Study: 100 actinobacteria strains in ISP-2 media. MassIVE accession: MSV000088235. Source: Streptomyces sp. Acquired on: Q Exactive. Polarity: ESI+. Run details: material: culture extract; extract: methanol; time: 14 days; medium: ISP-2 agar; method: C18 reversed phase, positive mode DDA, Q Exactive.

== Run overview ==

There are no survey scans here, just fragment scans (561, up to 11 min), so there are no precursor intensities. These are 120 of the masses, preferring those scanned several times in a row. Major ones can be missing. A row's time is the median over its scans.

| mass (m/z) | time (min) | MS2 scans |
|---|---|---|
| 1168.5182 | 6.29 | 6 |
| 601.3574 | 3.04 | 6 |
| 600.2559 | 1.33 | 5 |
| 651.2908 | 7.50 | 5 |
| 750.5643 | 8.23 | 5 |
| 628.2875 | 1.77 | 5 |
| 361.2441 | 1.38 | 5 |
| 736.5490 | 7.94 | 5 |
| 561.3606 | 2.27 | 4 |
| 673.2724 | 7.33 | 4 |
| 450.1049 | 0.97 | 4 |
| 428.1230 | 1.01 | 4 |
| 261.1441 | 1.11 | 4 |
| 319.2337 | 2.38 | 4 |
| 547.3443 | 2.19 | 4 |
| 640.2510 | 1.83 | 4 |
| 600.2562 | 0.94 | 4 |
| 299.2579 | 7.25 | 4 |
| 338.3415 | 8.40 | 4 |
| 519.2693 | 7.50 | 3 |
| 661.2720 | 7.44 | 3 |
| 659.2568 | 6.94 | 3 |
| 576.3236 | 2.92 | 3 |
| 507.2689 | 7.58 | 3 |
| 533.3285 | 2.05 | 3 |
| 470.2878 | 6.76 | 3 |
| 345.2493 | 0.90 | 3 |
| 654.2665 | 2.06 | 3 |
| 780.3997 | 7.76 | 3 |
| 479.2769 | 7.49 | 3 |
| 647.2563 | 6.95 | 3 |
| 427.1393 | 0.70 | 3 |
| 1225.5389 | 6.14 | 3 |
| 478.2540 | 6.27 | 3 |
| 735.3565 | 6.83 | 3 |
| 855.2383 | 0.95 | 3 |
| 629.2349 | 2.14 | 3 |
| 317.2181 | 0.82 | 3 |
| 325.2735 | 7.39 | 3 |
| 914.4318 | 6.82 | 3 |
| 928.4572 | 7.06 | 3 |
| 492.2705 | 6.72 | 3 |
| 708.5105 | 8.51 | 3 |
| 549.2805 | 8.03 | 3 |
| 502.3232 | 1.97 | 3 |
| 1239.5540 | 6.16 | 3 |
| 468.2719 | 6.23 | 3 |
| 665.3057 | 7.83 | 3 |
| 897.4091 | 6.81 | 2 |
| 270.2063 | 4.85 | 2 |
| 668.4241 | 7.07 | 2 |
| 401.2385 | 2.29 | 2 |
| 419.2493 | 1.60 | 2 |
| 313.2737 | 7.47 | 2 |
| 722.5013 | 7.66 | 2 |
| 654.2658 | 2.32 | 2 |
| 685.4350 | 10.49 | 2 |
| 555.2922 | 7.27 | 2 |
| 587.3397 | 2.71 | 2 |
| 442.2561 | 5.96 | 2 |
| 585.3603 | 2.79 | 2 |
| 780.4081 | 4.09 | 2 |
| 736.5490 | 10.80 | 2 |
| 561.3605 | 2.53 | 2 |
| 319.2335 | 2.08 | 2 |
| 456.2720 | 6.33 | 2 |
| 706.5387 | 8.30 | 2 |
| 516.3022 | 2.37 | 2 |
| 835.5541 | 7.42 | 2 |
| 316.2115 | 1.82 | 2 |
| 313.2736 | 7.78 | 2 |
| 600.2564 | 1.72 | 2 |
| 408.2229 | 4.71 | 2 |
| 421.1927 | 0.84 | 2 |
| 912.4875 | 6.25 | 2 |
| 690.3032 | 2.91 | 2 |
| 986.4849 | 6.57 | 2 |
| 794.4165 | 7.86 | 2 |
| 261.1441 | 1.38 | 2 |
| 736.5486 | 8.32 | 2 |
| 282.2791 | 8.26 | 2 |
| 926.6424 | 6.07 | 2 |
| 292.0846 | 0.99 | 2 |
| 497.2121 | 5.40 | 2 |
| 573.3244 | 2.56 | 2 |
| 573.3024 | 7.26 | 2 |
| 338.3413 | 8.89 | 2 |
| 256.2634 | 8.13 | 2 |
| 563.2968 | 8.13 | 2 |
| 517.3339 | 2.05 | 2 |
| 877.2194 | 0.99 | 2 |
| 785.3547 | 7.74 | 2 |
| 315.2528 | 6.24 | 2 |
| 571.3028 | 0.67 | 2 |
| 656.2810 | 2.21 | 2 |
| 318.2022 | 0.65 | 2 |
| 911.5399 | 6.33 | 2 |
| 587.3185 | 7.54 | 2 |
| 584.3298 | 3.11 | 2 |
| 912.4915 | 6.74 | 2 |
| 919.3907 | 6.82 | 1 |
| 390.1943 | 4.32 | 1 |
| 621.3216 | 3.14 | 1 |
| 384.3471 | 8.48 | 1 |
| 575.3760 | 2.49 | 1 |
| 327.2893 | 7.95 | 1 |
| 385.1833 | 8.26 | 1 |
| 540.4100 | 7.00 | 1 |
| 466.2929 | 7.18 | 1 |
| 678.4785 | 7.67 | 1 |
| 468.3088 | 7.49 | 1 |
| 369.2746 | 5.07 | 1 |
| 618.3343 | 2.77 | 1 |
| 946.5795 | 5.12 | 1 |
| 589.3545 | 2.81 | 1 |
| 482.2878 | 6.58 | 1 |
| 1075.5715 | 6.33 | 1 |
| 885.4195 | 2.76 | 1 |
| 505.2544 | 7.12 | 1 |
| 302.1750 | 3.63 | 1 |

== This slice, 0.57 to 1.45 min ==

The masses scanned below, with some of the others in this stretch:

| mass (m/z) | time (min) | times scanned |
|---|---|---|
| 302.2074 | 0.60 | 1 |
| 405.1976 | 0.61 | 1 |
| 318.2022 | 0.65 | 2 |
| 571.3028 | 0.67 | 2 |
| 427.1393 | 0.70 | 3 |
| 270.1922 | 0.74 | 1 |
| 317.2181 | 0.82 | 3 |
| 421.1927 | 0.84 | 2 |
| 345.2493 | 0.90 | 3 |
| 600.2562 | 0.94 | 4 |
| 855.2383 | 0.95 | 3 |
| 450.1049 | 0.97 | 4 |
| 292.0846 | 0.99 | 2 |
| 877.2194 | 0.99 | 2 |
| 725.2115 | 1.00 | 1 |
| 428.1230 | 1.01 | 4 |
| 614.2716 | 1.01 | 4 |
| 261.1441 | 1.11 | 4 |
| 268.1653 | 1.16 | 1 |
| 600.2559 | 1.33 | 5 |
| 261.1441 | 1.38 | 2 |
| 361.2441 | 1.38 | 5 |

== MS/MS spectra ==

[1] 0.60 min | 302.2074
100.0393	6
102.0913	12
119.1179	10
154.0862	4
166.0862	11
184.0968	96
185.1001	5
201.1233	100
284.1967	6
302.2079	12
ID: Tentative composition C14H28N3O4+.
Peak formulas, by exact mass:
100.0393: C4H6NO2+
102.0913: C5H12NO+
119.1179: C5H15N2O+
154.0862: C8H12NO2+
166.0862: C9H12NO2+
184.0968: C9H14NO3+
201.1233: C9H17N2O3+
284.1967: C14H26N3O3+ (H2O lost)
302.2079: C14H28N3O4+ precursor

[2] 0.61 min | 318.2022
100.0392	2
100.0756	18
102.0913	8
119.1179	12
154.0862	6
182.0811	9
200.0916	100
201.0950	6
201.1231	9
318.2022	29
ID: Ion C14H28N3O5+, likely [M+H]+ of C14H27N3O5; structure open.
Chance of each structure for C14H27N3O5 [M+H]+:
NCCCCCN(O)C(=O)CCC(=O)NCCCCC(=O)O (in silico) (13%)
CC(C)C(NC(=O)CCC(=O)N(O)CCCCCN)C(=O)O (in silico) (3%)
not listed (84%)
Peak formulas, by exact mass:
100.0756: C5H10NO+
102.0913: C5H12NO+
119.1179: C5H15N2O+
154.0862: C8H12NO2+
200.0916: C9H14NO4+
201.1231: C9H17N2O3+
318.2022: C14H28N3O5+ precursor

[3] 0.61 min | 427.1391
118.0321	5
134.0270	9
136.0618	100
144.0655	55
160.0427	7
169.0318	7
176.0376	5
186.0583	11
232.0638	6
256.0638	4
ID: Ion C16H23N6O6S+, likely [M+H]+ of C16H22N6O6S; structure open. Likely class: 5'-deoxyribonucleosides.
Chance of each structure for C16H22N6O6S [M+H]+:
CC(=O)NC(CCSCC1OC(n2cnc3c(N)ncnc32)C(O)C1O)C(=O)O (in silico) (21%)
not listed (79%)
Peak formulas, by exact mass:
118.0321: C4H8NOS+
134.0270: C4H8NO2S+
136.0618: C5H6N5+
144.0655: C6H10NO3+
160.0427: C6H10NO2S+
169.0318: C8H9O2S+
176.0376: C6H10NO3S+
186.0583: C8H12NO2S+
232.0638: C9H14NO4S+
256.0638: C11H14NO4S+

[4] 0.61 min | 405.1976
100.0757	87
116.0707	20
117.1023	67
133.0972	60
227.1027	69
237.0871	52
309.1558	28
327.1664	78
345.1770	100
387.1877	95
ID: Ion C16H29N4O8+, likely [M+H]+ of C16H28N4O8; structure open. Likely class: Fatty Acyls.
Chance of each structure for C16H28N4O8 [M+H]+:
CC(=O)NCCCNC(=O)CC(O)(CC(=O)NCCCN(O)C(C)=O)C(=O)O (47%)
not listed (53%)
Peak formulas, by exact mass:
100.0757: C5H10NO+
116.0707: C5H10NO2+
117.1023: C5H13N2O+
133.0972: C5H13N2O2+
227.1027: C10H15N2O4+
309.1558: C14H21N4O4+
327.1664: C14H23N4O5+ (C2H6O3 lost)
345.1770: C14H25N4O6+ (C2H4O2 lost)
387.1877: C16H27N4O7+ (H2O lost)

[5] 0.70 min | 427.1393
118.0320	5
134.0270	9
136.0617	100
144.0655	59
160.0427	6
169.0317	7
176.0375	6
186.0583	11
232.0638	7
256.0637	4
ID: Ion C16H23N6O6S+, likely [M+H]+ of C16H22N6O6S; structure open. Likely class: 5'-deoxyribonucleosides.
Chance of each structure for C16H22N6O6S [M+H]+:
CC(=O)NC(CCSCC1OC(n2cnc3c(N)ncnc32)C(O)C1O)C(=O)O (in silico) (21%)
not listed (79%)
Peak formulas, by exact mass:
118.0320: C4H8NOS+
134.0270: C4H8NO2S+
136.0617: C5H6N5+
144.0655: C6H10NO3+
160.0427: C6H10NO2S+
169.0317: C8H9O2S+
176.0375: C6H10NO3S+
186.0583: C8H12NO2S+
232.0638: C9H14NO4S+
256.0637: C11H14NO4S+

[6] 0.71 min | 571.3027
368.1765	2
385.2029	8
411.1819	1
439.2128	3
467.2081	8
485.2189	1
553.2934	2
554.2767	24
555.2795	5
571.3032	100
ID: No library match. No confident formula. Precursor loses NH3 to 554.2767.

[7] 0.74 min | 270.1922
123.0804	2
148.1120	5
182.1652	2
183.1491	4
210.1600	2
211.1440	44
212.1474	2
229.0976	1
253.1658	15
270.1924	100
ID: Ion C12H24N5O2+, likely [M+H]+ of C12H23N5O2; structure open. Likely class: Carboxylic acids and derivatives.
Chance of each structure for C12H23N5O2 [M+H]+:
cyclo(L-Leu-Arg), CC(C)CC1NC(=O)C(CCCNC(=N)N)NC1=O (43%)
CCC(C)C1NC(=O)C(CCCNC(=N)N)NC1=O (in silico) (4%)
not listed (53%)
Peak formulas, by exact mass:
148.1120: C10H14N+
183.1491: C10H19N2O+ (C2H5N3O lost)
210.1600: C11H20N3O+ (CH4N2O lost)
211.1440: C11H19N2O2+ (CH5N3 lost)
253.1658: C12H21N4O2+ (NH3 lost)
270.1924: C12H24N5O2+ precursor

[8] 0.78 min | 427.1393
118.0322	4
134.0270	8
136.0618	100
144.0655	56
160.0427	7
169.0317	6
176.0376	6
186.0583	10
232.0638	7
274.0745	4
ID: Ion C16H23N6O6S+, likely [M+H]+ of C16H22N6O6S; structure open. Likely class: 5'-deoxyribonucleosides.
Chance of each structure for C16H22N6O6S [M+H]+:
CC(=O)NC(CCSCC1OC(n2cnc3c(N)ncnc32)C(O)C1O)C(=O)O (in silico) (21%)
not listed (79%)
Peak formulas, by exact mass:
134.0270: C4H8NO2S+
136.0618: C5H6N5+
144.0655: C6H10NO3+
160.0427: C6H10NO2S+
169.0317: C8H9O2S+
176.0376: C6H10NO3S+
186.0583: C8H12NO2S+
232.0638: C9H14NO4S+

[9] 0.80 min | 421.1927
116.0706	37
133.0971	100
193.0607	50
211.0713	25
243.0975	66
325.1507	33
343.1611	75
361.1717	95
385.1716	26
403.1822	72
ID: Level 3: C16H28N4O9 | [M+H]+ | Schizokinen or isomer | CC(=O)N(O)CCCNC(=O)CC(O)(CC(=O)NCCCN(O)C(C)=O)C(=O)O. Belongs to Lipids and lipid-like molecules / Fatty Acyls.
Peak formulas, by exact mass:
116.0706: C5H10NO2+
133.0971: C5H13N2O2+
193.0607: C9H9N2O3+
211.0713: C9H11N2O4+
243.0975: C10H15N2O5+
325.1507: C14H21N4O5+
343.1611: C14H23N4O6+ (C2H6O3 lost)
361.1717: C14H25N4O7+ (C2H4O2 lost)
403.1822: C16H27N4O8+ (H2O lost)

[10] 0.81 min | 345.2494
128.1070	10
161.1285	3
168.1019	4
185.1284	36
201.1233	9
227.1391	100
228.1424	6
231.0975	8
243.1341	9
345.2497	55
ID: Ion C16H33N4O4+, likely [M+H]+ of C16H32N4O4; structure open.
Chance of each structure for C16H32N4O4 [M+H]+:
CC(=O)NCCCCCNC(=O)CCC(=O)N(O)CCCCCN (in silico) (19%)
not listed (81%)
Peak formulas, by exact mass:
128.1070: C7H14NO+
168.1019: C9H14NO2+
185.1284: C9H17N2O2+
201.1233: C9H17N2O3+
227.1391: C11H19N2O3+
243.1341: C11H19N2O4+
345.2497: C16H33N4O4+ precursor

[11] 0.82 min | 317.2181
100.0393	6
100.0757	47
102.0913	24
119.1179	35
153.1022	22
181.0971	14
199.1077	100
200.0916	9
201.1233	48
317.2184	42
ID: Ion C14H29N4O4+, likely [M+H]+ of C14H28N4O4; structure open.
Chance of each structure for C14H28N4O4 [M+H]+:
NCCCCCN(O)C(=O)CCC(=O)NCCCCC=NO (in silico) (22%)
not listed (78%)
Peak formulas, by exact mass:
100.0393: C4H6NO2+
100.0757: C5H10NO+
102.0913: C5H12NO+
119.1179: C5H15N2O+
153.1022: C8H13N2O+
199.1077: C9H15N2O3+
200.0916: C9H14NO4+
201.1233: C9H17N2O3+
317.2184: C14H29N4O4+ precursor

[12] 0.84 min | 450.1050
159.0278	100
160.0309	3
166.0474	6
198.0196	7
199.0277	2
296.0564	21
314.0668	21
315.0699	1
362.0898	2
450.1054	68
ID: Ion C16H21N5NaO7S+, likely [M+Na]+ of C16H21N5O7S; structure open. Likely class: 5'-deoxyribonucleosides.
Chance of each structure for C16H21N5O7S [M+Na]+:
CC(=O)NC(CCSCC1OC(n2cnc3c(O)ncnc32)C(O)C1O)C(=O)O (in silico) (10%)
not listed (90%)
Peak formulas, by exact mass:
166.0474: C6H9NNaO3+
198.0196: C6H9NNaO3S+
296.0564: C11H15NNaO5S+
314.0668: C11H17NNaO6S+
450.1054: C16H21N5NaO7S+ precursor

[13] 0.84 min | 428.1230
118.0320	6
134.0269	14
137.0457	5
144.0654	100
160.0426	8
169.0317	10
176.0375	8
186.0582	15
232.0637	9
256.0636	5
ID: Appears at about the same time as scan 12, and the two masses fit one molecule, C16H21N5O7S, as [M+Na]+ there and [M+H]+ here. So this ion is probably C16H22N5O7S+.
Chance of each structure for C16H21N5O7S [M+H]+:
CC(=O)NC(CCSCC1OC(n2cnc3c(O)ncnc32)C(O)C1O)C(=O)O (in silico) (22%)
not listed (78%)
Peak formulas, by exact mass:
118.0320: C4H8NOS+
134.0269: C4H8NO2S+
137.0457: C5H5N4O+
144.0654: C6H10NO3+
160.0426: C6H10NO2S+
169.0317: C8H9O2S+
176.0375: C6H10NO3S+
186.0582: C8H12NO2S+
232.0637: C9H14NO4S+
256.0636: C11H14NO4S+

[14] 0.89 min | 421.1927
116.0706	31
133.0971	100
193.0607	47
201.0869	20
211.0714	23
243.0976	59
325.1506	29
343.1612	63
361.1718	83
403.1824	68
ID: Formula C16H28N4O9, ion [M+H]+. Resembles Schizokinen (C(CCNC(=O)CC(O)(CC(=O)NCCCN(O)C(C)=O)C(=O)O)N(O)C(C)=O) but not peak for peak; possibly an isomer. (Lipids and lipid-like molecules > Fatty Acyls).
Peak formulas, by exact mass:
116.0706: C5H10NO2+
133.0971: C5H13N2O2+
193.0607: C9H9N2O3+
201.0869: C8H13N2O4+
211.0714: C9H11N2O4+
243.0976: C10H15N2O5+
325.1506: C14H21N4O5+
343.1612: C14H23N4O6+ (C2H6O3 lost)
361.1718: C14H25N4O7+ (C2H4O2 lost)
403.1824: C16H27N4O8+ (H2O lost)

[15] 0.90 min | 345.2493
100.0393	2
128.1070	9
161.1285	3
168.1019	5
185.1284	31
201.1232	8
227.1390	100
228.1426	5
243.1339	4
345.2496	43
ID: Ion C16H33N4O4+, likely [M+H]+ of C16H32N4O4; structure open.
Chance of each structure for C16H32N4O4 [M+H]+:
CC(=O)NCCCCCNC(=O)CCC(=O)N(O)CCCCCN (in silico) (19%)
not listed (81%)
Peak formulas, by exact mass:
128.1070: C7H14NO+
168.1019: C9H14NO2+
185.1284: C9H17N2O2+
201.1232: C9H17N2O3+
227.1390: C11H19N2O3+
243.1339: C11H19N2O4+
345.2496: C16H33N4O4+ precursor

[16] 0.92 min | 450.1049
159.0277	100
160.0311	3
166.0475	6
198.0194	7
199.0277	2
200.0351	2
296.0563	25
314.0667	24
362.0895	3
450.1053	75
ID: Ion C16H21N5NaO7S+, likely [M+Na]+ of C16H21N5O7S; structure open. Likely class: 5'-deoxyribonucleosides.
Chance of each structure for C16H21N5O7S [M+Na]+:
CC(=O)NC(CCSCC1OC(n2cnc3c(O)ncnc32)C(O)C1O)C(=O)O (in silico) (10%)
not listed (90%)
Peak formulas, by exact mass:
159.0277: C5H4N4NaO+
166.0475: C6H9NNaO3+
296.0563: C11H15NNaO5S+
314.0667: C11H17NNaO6S+
450.1053: C16H21N5NaO7S+ precursor

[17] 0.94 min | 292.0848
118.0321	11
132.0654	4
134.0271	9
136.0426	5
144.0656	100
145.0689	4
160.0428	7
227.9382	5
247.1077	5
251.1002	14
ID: Ion C11H18NO6S+, likely [M+H]+ of C11H17NO6S; structure open. Likely class: Carboxylic acids and derivatives.
Peak formulas, by exact mass:
118.0321: C4H8NOS+
132.0654: C5H10NO3+
134.0271: C4H8NO2S+
136.0426: C4H10NO2S+
144.0656: C6H10NO3+
160.0428: C6H10NO2S+

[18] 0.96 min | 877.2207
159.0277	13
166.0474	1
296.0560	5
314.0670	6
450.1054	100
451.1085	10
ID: Comes out with scan 12, and the two masses fit one molecule, C16H21N5O7S, as [M+Na]+ there and [2M+Na]+ here. That would make the ion C32H42N10NaO14S2+.

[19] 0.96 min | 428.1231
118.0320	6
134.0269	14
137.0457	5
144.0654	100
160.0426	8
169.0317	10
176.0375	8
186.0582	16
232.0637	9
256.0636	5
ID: Appears at about the same time as scan 12, and the two masses fit one molecule, C16H21N5O7S, as [M+Na]+ there and [M+H]+ here. That would make the ion C16H22N5O7S+.
Chance of each structure for C16H21N5O7S [M+H]+:
CC(=O)NC(CCSCC1OC(n2cnc3c(O)ncnc32)C(O)C1O)C(=O)O (in silico) (22%)
not listed (78%)
Peak formulas, by exact mass:
118.0320: C4H8NOS+
134.0269: C4H8NO2S+
137.0457: C5H5N4O+
144.0654: C6H10NO3+
160.0426: C6H10NO2S+
169.0317: C8H9O2S+
176.0375: C6H10NO3S+
186.0582: C8H12NO2S+
232.0637: C9H14NO4S+
256.0636: C11H14NO4S+

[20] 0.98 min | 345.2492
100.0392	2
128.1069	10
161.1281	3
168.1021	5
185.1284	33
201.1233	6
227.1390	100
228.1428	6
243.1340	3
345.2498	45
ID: Ion C16H33N4O4+, likely [M+H]+ of C16H32N4O4; structure open.
Chance of each structure for C16H32N4O4 [M+H]+:
CC(=O)NCCCCCNC(=O)CCC(=O)N(O)CCCCCN (in silico) (19%)
not listed (81%)
Peak formulas, by exact mass:
128.1069: C7H14NO+
168.1021: C9H14NO2+
185.1284: C9H17N2O2+
201.1233: C9H17N2O3+
227.1390: C11H19N2O3+
345.2498: C16H33N4O4+ precursor

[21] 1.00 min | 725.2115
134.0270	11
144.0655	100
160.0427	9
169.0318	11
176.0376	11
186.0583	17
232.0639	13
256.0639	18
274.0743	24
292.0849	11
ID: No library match. No confident formula. Small ions: 144.0655 C6H10NO3+.

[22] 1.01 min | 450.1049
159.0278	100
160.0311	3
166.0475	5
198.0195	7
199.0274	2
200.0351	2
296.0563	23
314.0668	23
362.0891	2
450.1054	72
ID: Ion C16H21N5NaO7S+, likely [M+Na]+ of C16H21N5O7S; structure open. Likely class: 5'-deoxyribonucleosides.
Chance of each structure for C16H21N5O7S [M+Na]+:
CC(=O)NC(CCSCC1OC(n2cnc3c(O)ncnc32)C(O)C1O)C(=O)O (in silico) (10%)
not listed (90%)
Peak formulas, by exact mass:
159.0278: C5H4N4NaO+
166.0475: C6H9NNaO3+
296.0563: C11H15NNaO5S+
314.0668: C11H17NNaO6S+
450.1054: C16H21N5NaO7S+ precursor

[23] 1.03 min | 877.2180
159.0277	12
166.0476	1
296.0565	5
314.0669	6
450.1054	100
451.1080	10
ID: Elutes with scan 12, and the two masses fit one molecule, C16H21N5O7S, as [M+Na]+ there and [2M+Na]+ here. So this ion is probably C32H42N10NaO14S2+.

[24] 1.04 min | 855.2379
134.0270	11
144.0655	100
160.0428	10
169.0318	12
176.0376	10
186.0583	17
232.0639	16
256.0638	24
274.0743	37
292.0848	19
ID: Ion C32H43N10O14S2+, likely [2M+H]+ of C16H21N5O7S; structure open. Another ion of the same compound would help confirm this.
Peak formulas, by exact mass:
134.0270: C4H8NO2S+
144.0655: C6H10NO3+
160.0428: C6H10NO2S+
176.0376: C6H10NO3S+

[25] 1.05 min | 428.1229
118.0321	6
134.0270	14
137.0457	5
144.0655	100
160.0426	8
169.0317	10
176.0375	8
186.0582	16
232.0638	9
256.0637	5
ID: This mass peaks at the same time as that of scan 12, and the two masses fit one molecule, C16H21N5O7S, as [M+Na]+ there and [M+H]+ here. That would make the ion C16H22N5O7S+.
Chance of each structure for C16H21N5O7S [M+H]+:
CC(=O)NC(CCSCC1OC(n2cnc3c(O)ncnc32)C(O)C1O)C(=O)O (in silico) (22%)
not listed (78%)
Peak formulas, by exact mass:
118.0321: C4H8NOS+
134.0270: C4H8NO2S+
137.0457: C5H5N4O+
144.0655: C6H10NO3+
160.0426: C6H10NO2S+
169.0317: C8H9O2S+
176.0375: C6H10NO3S+
186.0582: C8H12NO2S+
232.0638: C9H14NO4S+
256.0637: C11H14NO4S+

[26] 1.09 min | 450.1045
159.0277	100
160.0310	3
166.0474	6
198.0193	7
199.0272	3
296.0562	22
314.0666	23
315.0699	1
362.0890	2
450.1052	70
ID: Ion C16H21N5NaO7S+, likely [M+Na]+ of C16H21N5O7S; structure open. Likely class: 5'-deoxyribonucleosides.
Chance of each structure for C16H21N5O7S [M+Na]+:
CC(=O)NC(CCSCC1OC(n2cnc3c(O)ncnc32)C(O)C1O)C(=O)O (in silico) (10%)
not listed (90%)
Peak formulas, by exact mass:
159.0277: C5H4N4NaO+
166.0474: C6H9NNaO3+
296.0562: C11H15NNaO5S+
314.0666: C11H17NNaO6S+
450.1052: C16H21N5NaO7S+ precursor

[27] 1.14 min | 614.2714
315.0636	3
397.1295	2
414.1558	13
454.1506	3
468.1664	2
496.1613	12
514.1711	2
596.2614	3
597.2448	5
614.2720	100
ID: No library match. Candidate ion formulas, none certain: C31H40N3O10+ 0.25. Precursor loses NH3 to 597.2448, H2O to 596.2614.

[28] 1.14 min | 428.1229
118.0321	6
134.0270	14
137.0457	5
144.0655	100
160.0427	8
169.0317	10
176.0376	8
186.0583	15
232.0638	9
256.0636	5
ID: This mass peaks at the same time as that of scan 12, and the two masses fit one molecule, C16H21N5O7S, as [M+Na]+ there and [M+H]+ here. The ion is then C16H22N5O7S+.
Chance of each structure for C16H21N5O7S [M+H]+:
CC(=O)NC(CCSCC1OC(n2cnc3c(O)ncnc32)C(O)C1O)C(=O)O (in silico) (22%)
not listed (78%)
Peak formulas, by exact mass:
118.0321: C4H8NOS+
134.0270: C4H8NO2S+
137.0457: C5H5N4O+
144.0655: C6H10NO3+
160.0427: C6H10NO2S+
169.0317: C8H9O2S+
176.0376: C6H10NO3S+
186.0583: C8H12NO2S+
232.0638: C9H14NO4S+
256.0636: C11H14NO4S+

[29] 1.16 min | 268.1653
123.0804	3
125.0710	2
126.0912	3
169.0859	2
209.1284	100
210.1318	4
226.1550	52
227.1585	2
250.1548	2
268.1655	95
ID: Ion C13H22N3O3+, likely [M+H]+ of C13H21N3O3; structure open. Likely class: Carboxylic acids and derivatives.
Chance of each structure for C13H21N3O3 [M+H]+:
CC(=O)NCCCCC1NC(=O)C2CCCN2C1=O (in silico) (21%)
not listed (79%)
Peak formulas, by exact mass:
209.1284: C11H17N2O2+ (C2H5NO lost)
226.1550: C11H20N3O2+ (C2H2O lost)
268.1655: C13H22N3O3+ precursor

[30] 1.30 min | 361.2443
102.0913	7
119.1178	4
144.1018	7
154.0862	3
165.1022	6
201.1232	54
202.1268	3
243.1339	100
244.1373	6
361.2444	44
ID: [M+H]+ of C16H32N4O5, probably CC(=O)N(O)CCCCCNC(=O)CCC(=O)N(O)CCCCCN. Likely class: Fatty Acyls.
Chance of each structure for C16H32N4O5 [M+H]+:
CC(=O)N(O)CCCCCNC(=O)CCC(=O)N(O)CCCCCN (76%)
not listed (24%)
Peak formulas, by exact mass:
102.0913: C5H12NO+
119.1178: C5H15N2O+ (piece *N(O)CCCCCN)
144.1018: C7H14NO2+ (piece *CCCCCN(O)C(C)=O)
165.1022: C9H13N2O+
201.1232: C9H17N2O3+
243.1339: C11H19N2O4+ (piece *C(=O)CCC(=O)NCCCCCN(O)C(C)=O)
361.2444: C16H33N4O5+ precursor

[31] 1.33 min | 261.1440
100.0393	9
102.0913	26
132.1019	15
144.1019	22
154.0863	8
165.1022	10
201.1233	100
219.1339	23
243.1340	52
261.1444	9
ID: Ion C11H21N2O5+, likely [M+H]+ of C11H20N2O5; structure open. Likely class: Fatty Acyls.
Chance of each structure for C11H20N2O5 [M+H]+:
CC(=O)N(O)CCCCCNC(=O)CCC(=O)O (in silico) (20%)
not listed (80%)
Peak formulas, by exact mass:
100.0393: C4H6NO2+
102.0913: C5H12NO+
132.1019: C6H14NO2+
144.1019: C7H14NO2+
154.0863: C8H12NO2+
165.1022: C9H13N2O+
201.1233: C9H17N2O3+ (C2H4O2 lost)
219.1339: C9H19N2O4+ (C2H2O lost)
243.1340: C11H19N2O4+ (H2O lost)
261.1444: C11H21N2O5+ precursor

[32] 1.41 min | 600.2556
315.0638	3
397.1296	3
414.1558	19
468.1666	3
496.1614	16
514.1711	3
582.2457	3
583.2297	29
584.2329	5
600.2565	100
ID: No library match. Candidate ion formulas, none certain: C30H38N3O10+ 0.83. If right, neutral C30H37N3O10, [M+H]+. If C30H38N3O10+: assigned product ions: 583.2297 C30H35N2O10+, 582.2457 C30H36N3O9+, 514.1711 C26H28NO10+, 496.1614 C26H26NO9+, 468.1666 C25H26NO8+, 414.1558 C22H24NO7+, 397.1296 C22H21O7+. Precursor loses NH3 to 583.2297.

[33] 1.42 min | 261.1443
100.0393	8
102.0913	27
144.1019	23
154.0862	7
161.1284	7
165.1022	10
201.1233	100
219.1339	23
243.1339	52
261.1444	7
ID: Ion C11H21N2O5+, likely [M+H]+ of C11H20N2O5; structure open. Likely class: Fatty Acyls.
Chance of each structure for C11H20N2O5 [M+H]+:
CC(=O)N(O)CCCCCNC(=O)CCC(=O)O (in silico) (20%)
not listed (80%)
Peak formulas, by exact mass:
100.0393: C4H6NO2+
102.0913: C5H12NO+
144.1019: C7H14NO2+
154.0862: C8H12NO2+
161.1284: C7H17N2O2+
165.1022: C9H13N2O+
201.1233: C9H17N2O3+ (C2H4O2 lost)
219.1339: C9H19N2O4+ (C2H2O lost)
243.1339: C11H19N2O4+ (H2O lost)
261.1444: C11H21N2O5+ precursor

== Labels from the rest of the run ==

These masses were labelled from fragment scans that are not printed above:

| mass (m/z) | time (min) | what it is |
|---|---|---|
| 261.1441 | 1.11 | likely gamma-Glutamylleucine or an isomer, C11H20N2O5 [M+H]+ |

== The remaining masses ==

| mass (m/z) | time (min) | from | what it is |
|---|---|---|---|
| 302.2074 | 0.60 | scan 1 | tentatively C14H28N3O4+ |
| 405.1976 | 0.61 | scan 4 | probably C16H28N4O8 [M+H]+ |
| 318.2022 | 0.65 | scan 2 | probably C14H27N3O5 [M+H]+ |
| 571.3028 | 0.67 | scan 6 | unlabelled |
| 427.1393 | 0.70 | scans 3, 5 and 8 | probably C16H22N6O6S [M+H]+ |
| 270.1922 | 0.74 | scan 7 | probably C12H23N5O2 [M+H]+ |
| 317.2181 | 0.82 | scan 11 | probably C14H28N4O4 [M+H]+ |
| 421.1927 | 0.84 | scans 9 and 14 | tentatively Schizokinen or an isomer, C16H28N4O9 [M+H]+ |
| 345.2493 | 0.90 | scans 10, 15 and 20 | probably C16H32N4O4 [M+H]+ |
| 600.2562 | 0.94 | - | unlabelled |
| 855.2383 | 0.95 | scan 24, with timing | probably [2M+H]+ of the molecule that gives 428.1230 (C16H21N5O7S) |
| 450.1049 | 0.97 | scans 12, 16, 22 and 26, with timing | probably [M+Na]+ of the molecule that gives 428.1230 (C16H21N5O7S) |
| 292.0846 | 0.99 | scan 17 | probably C11H17NO6S [M+H]+ |
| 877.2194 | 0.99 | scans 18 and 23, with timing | probably [2M+Na]+ of the molecule that gives 428.1230 (C16H21N5O7S) |
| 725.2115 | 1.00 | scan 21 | unlabelled |
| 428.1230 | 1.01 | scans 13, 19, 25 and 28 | probably C16H21N5O7S [M+H]+ |
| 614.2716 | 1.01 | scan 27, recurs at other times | unlabelled (perhaps background, or a peak's tail) |
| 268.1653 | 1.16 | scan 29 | probably C13H21N3O3 [M+H]+ |
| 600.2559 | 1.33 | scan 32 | unlabelled |
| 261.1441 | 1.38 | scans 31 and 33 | probably C11H20N2O5 [M+H]+ |
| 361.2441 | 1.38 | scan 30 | likely CC(=O)N(O)CCCCCNC(=O)CCC(=O)N(O)CCCCCN, C16H32N4O5 [M+H]+ |

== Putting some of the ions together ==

- At 1.01 min, 4 masses probably come from one molecule, C16H21N5O7S: 428.1230 [M+H]+, 450.1049 [M+Na]+, 855.2383 [2M+H]+ and 877.2194 [2M+Na]+.